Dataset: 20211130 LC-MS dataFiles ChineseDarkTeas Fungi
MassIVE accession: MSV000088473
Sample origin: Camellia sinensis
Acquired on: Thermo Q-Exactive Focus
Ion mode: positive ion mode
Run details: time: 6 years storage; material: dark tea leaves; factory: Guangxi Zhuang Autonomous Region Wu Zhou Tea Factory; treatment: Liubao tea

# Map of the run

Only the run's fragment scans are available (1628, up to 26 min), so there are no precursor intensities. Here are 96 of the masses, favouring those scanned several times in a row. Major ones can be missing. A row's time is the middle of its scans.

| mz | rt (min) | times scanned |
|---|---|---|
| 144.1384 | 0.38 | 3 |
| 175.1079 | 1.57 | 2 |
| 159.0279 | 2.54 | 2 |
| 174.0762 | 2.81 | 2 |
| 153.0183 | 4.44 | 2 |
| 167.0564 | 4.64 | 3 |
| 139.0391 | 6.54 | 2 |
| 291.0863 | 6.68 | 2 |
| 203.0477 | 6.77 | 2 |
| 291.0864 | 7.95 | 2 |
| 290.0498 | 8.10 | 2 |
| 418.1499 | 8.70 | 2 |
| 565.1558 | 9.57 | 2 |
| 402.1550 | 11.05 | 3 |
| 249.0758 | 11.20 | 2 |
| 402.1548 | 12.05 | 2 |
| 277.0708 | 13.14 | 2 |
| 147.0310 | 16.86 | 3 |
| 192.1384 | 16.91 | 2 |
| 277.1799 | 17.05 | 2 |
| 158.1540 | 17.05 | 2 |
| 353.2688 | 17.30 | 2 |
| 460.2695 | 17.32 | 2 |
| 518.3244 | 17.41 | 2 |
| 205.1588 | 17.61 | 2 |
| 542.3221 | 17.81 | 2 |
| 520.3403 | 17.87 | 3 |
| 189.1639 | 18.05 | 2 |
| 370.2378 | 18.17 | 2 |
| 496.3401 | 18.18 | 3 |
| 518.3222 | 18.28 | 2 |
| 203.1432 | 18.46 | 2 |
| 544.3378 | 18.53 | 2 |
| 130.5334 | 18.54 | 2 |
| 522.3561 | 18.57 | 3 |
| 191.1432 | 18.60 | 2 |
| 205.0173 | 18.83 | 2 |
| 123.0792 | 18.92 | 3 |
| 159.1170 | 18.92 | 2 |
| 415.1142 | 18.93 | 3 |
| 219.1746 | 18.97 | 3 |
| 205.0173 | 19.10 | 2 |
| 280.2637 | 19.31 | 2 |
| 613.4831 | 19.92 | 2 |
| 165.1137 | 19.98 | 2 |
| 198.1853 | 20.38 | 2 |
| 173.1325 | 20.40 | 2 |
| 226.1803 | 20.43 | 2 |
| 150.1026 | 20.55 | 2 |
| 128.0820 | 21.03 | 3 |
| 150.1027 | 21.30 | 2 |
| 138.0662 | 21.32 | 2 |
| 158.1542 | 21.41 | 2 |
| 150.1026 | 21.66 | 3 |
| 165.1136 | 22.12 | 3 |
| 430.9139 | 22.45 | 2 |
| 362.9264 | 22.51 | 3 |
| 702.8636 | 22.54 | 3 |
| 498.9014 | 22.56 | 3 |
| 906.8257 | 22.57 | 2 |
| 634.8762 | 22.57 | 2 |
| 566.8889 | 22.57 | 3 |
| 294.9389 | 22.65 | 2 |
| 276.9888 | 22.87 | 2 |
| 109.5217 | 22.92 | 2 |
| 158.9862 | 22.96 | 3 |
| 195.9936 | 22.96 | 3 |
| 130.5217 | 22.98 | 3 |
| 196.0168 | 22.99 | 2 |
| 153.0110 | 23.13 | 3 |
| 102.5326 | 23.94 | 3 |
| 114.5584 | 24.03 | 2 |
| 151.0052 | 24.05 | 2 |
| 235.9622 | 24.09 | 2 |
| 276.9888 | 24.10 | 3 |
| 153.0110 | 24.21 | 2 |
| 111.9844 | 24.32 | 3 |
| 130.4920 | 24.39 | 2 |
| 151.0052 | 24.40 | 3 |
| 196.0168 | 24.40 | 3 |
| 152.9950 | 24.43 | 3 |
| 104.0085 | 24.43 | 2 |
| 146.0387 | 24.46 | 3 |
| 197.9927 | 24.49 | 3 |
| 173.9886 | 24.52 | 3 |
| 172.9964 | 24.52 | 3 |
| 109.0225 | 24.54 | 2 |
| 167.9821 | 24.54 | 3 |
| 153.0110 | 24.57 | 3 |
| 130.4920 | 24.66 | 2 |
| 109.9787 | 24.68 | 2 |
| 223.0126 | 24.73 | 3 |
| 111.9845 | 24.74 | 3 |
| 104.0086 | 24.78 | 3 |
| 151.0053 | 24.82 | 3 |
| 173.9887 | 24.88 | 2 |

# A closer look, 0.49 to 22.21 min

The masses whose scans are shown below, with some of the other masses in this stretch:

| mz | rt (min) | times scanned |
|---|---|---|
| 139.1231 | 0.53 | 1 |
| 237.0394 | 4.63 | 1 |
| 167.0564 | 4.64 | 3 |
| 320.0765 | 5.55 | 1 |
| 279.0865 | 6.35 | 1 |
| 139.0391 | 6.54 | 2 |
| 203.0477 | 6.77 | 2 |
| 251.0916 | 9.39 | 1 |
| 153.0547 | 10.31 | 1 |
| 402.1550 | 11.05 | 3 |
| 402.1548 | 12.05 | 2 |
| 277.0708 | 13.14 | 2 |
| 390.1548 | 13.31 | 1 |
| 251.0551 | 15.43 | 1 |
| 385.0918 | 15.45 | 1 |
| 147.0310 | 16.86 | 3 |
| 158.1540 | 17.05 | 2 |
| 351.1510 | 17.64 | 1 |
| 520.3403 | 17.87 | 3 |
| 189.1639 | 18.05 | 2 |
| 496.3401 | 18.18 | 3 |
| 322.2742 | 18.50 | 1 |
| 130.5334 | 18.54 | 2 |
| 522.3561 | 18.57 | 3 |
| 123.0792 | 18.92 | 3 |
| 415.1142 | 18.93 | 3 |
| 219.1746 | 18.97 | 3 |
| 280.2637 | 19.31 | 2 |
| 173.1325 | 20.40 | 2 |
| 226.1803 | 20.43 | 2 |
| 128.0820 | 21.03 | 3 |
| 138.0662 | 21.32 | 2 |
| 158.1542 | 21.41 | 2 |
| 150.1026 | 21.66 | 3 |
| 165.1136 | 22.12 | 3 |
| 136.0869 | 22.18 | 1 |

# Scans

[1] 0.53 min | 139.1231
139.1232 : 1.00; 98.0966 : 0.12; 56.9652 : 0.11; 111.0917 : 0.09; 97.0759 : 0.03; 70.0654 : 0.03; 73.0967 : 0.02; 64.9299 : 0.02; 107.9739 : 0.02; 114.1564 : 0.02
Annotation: The ion is C8H15N2+.
Peak formulas, by exact mass: m/z 139.1232 precursor; m/z 111.0917 C6H11N2+; m/z 98.0966 C6H12N+; m/z 97.0759 C5H9N2+; m/z 70.0654 C4H8N+

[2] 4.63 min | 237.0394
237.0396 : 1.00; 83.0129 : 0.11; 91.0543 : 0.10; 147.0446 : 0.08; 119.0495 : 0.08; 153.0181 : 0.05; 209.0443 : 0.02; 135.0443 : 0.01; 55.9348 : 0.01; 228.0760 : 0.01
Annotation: Ion C11H9O6+, likely [M+H]+ of C11H8O6; structure open.
Structure candidates for C11H8O6 [M+H]+, most likely first: 6,7-dihydroxy-3-methyl-4-oxochromene-2-carboxylic acid, Cc1c(C(=O)O)oc2cc(O)c(O)cc2c1=O (9%); Cc1c(C(=O)O)oc2c(O)c(O)ccc2c1=O (in silico) (4%); something else (87%)
Peak formulas, by exact mass: m/z 237.0396 precursor; m/z 209.0443 C10H9O5+; m/z 153.0181 C7H5O4+; m/z 147.0446 C9H7O2+; m/z 135.0443 C8H7O2+; m/z 119.0495 C8H7O+; m/z 91.0543 C7H7+; m/z 83.0129 C4H3O2+

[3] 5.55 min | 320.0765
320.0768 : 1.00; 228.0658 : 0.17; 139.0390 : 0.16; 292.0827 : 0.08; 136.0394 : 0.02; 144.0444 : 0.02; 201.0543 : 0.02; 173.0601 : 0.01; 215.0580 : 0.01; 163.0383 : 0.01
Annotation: Tentative composition C15H14NO7+.
Peak formulas, by exact mass: m/z 320.0768 precursor; m/z 292.0827 C14H14NO6+; m/z 228.0658 C13H10NO3+; m/z 201.0543 C12H9O3+; m/z 173.0601 C11H9O2+; m/z 144.0444 C9H6NO+; m/z 139.0390 C7H7O3+; m/z 136.0394 C7H6NO2+

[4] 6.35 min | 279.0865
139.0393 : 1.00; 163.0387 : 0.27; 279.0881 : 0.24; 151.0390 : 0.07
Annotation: Best structure, with high confidence: planchol A, CC12OC(=O)CC1C1Oc3cc(O)cc(O)c3CC1O2 (C14H14O6, [M+H]+). Likely class: Benzopyrans.
Structure candidates for C14H14O6 [M+H]+, most likely first: planchol A, CC12OC(=O)CC1C1Oc3cc(O)cc(O)c3CC1O2 (99%); something else (1%)
Peak formulas, by exact mass: m/z 279.0881 precursor; m/z 163.0387 C9H7O3+; m/z 151.0390 C8H7O3+; m/z 139.0393 C7H7O3+

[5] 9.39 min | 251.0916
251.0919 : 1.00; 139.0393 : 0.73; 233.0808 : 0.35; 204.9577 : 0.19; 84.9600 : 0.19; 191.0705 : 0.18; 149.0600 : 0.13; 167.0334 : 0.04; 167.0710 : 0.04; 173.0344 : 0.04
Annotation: The ion is C13H15O5+.
Peak formulas, by exact mass: m/z 251.0919 precursor; m/z 233.0808 C13H13O4+; m/z 191.0705 C11H11O3+; m/z 167.0710 C9H11O3+; m/z 167.0334 C8H7O4+; m/z 149.0600 C9H9O2+; m/z 139.0393 C7H7O3+

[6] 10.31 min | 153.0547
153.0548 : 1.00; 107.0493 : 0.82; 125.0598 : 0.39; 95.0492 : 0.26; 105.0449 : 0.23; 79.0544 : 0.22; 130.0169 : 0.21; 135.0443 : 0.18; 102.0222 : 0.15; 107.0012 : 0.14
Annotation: Ion C8H9O3+, likely [M+H]+ of C8H8O3; structure open.
Peak formulas, by exact mass: m/z 153.0548 precursor; m/z 135.0443 C8H7O2+; m/z 125.0598 C7H9O2+; m/z 107.0493 C7H7O+; m/z 95.0492 C6H7O+; m/z 79.0544 C6H7+

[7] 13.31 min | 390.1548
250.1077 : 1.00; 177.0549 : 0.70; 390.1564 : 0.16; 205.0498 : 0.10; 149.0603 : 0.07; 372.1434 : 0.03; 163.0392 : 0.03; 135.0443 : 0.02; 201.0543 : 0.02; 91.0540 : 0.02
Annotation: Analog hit: Puerins I-IV | CCN1C(=O)CCC1c1c(O)cc(O)c2c1OC(c1ccc(O)c(O)c1)C(O)C2 | [M+H]+ | delta -12.0000 | -C. That gives C20H23NO7 ([M+H]+). The link is tentative.
Peak formulas, by exact mass: m/z 390.1564 precursor; m/z 250.1077 C13H16NO4+; m/z 205.0498 C11H9O4+; m/z 177.0549 C10H9O3+; m/z 163.0392 C9H7O3+; m/z 149.0603 C9H9O2+; m/z 135.0443 C8H7O2+

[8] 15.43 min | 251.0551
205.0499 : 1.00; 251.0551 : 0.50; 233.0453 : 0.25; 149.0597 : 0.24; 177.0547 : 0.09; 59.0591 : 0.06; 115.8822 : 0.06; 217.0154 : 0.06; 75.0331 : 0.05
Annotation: Ion C12H11O6+, likely [M+H]+ of C12H10O6; structure open.
Peak formulas, by exact mass: m/z 251.0551 precursor; m/z 233.0453 C12H9O5+; m/z 205.0499 C11H9O4+; m/z 177.0547 C10H9O3+; m/z 149.0597 C9H9O2+

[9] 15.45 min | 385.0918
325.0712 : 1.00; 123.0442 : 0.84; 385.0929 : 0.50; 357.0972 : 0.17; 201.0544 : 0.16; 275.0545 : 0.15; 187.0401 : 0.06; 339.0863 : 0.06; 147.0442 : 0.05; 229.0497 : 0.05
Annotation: The ion is C20H17O8+.
Peak formulas, by exact mass: m/z 385.0929 precursor; m/z 357.0972 C19H17O7+; m/z 339.0863 C19H15O6+; m/z 325.0712 C18H13O6+; m/z 229.0497 C13H9O4+; m/z 201.0544 C12H9O3+; m/z 187.0401 C11H7O3+; m/z 147.0442 C9H7O2+; m/z 123.0442 C7H7O2+

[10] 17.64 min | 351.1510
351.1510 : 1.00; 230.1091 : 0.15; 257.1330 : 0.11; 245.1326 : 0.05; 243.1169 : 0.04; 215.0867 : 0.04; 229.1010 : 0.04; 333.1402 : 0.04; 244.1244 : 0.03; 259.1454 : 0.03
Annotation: Level 4: C22H23O2P | [M+H]+.

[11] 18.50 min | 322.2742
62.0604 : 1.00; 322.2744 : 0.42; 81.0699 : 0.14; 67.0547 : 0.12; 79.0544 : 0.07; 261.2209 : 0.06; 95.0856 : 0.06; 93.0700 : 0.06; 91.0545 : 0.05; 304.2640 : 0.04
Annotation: [M+H]+ of NAE 18:3, C20H35NO2 (rule-based lipid annotation).
Peak formulas, by exact mass: m/z 322.2744 precursor; m/z 261.2209 C18H29O+; m/z 95.0856 C7H11+; m/z 93.0700 C7H9+; m/z 91.0545 C7H7+; m/z 81.0699 C6H9+; m/z 79.0544 C6H7+; m/z 67.0547 C5H7+; m/z 62.0604 C2H8NO+

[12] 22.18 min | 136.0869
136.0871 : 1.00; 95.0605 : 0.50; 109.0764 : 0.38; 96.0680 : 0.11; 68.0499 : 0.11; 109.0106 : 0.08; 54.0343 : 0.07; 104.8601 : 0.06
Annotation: The ion is C7H10N3+.
Peak formulas, by exact mass: m/z 136.0871 precursor; m/z 109.0764 C6H9N2+; m/z 95.0605 C5H7N2+; m/z 68.0499 C4H6N+; m/z 54.0343 C3H4N+

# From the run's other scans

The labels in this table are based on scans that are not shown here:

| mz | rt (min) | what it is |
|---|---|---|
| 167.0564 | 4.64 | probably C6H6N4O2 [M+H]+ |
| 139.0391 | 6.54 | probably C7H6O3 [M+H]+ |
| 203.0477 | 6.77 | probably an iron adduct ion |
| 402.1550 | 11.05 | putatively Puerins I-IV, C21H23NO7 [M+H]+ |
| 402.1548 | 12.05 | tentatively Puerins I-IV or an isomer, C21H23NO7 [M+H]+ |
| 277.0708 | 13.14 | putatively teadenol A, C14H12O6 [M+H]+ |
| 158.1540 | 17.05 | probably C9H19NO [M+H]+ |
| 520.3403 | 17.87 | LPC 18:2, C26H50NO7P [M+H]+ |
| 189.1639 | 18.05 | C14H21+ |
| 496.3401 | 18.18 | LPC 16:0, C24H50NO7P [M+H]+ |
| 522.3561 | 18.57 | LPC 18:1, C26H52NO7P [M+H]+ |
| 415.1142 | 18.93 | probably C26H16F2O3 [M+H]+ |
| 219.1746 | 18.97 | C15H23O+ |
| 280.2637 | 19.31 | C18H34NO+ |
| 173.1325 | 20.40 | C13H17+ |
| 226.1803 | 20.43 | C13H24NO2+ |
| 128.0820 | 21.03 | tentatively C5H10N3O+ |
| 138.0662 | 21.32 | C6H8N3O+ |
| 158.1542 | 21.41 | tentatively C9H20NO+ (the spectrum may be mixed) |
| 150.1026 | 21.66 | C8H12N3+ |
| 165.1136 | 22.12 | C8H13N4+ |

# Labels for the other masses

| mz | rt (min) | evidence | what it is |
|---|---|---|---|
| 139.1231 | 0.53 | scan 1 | C8H15N2+ |
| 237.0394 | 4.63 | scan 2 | probably C11H8O6 [M+H]+ |
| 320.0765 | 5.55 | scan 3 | tentatively C15H14NO7+ |
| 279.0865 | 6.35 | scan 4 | planchol A, C14H14O6 [M+H]+ |
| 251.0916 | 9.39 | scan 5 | C13H15O5+ |
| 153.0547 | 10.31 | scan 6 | probably C8H8O3 [M+H]+ |
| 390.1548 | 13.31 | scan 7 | probably C20H23NO7 [M+H]+ |
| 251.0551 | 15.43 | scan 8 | probably C12H10O6 [M+H]+ |
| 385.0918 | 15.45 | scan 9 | C20H17O8+ |
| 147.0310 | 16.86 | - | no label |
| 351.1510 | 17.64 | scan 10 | probably C22H23O2P [M+H]+ |
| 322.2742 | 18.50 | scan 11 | NAE 18:3, C20H35NO2 [M+H]+ |
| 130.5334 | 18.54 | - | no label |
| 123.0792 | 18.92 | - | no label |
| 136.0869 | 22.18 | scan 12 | C7H10N3+ |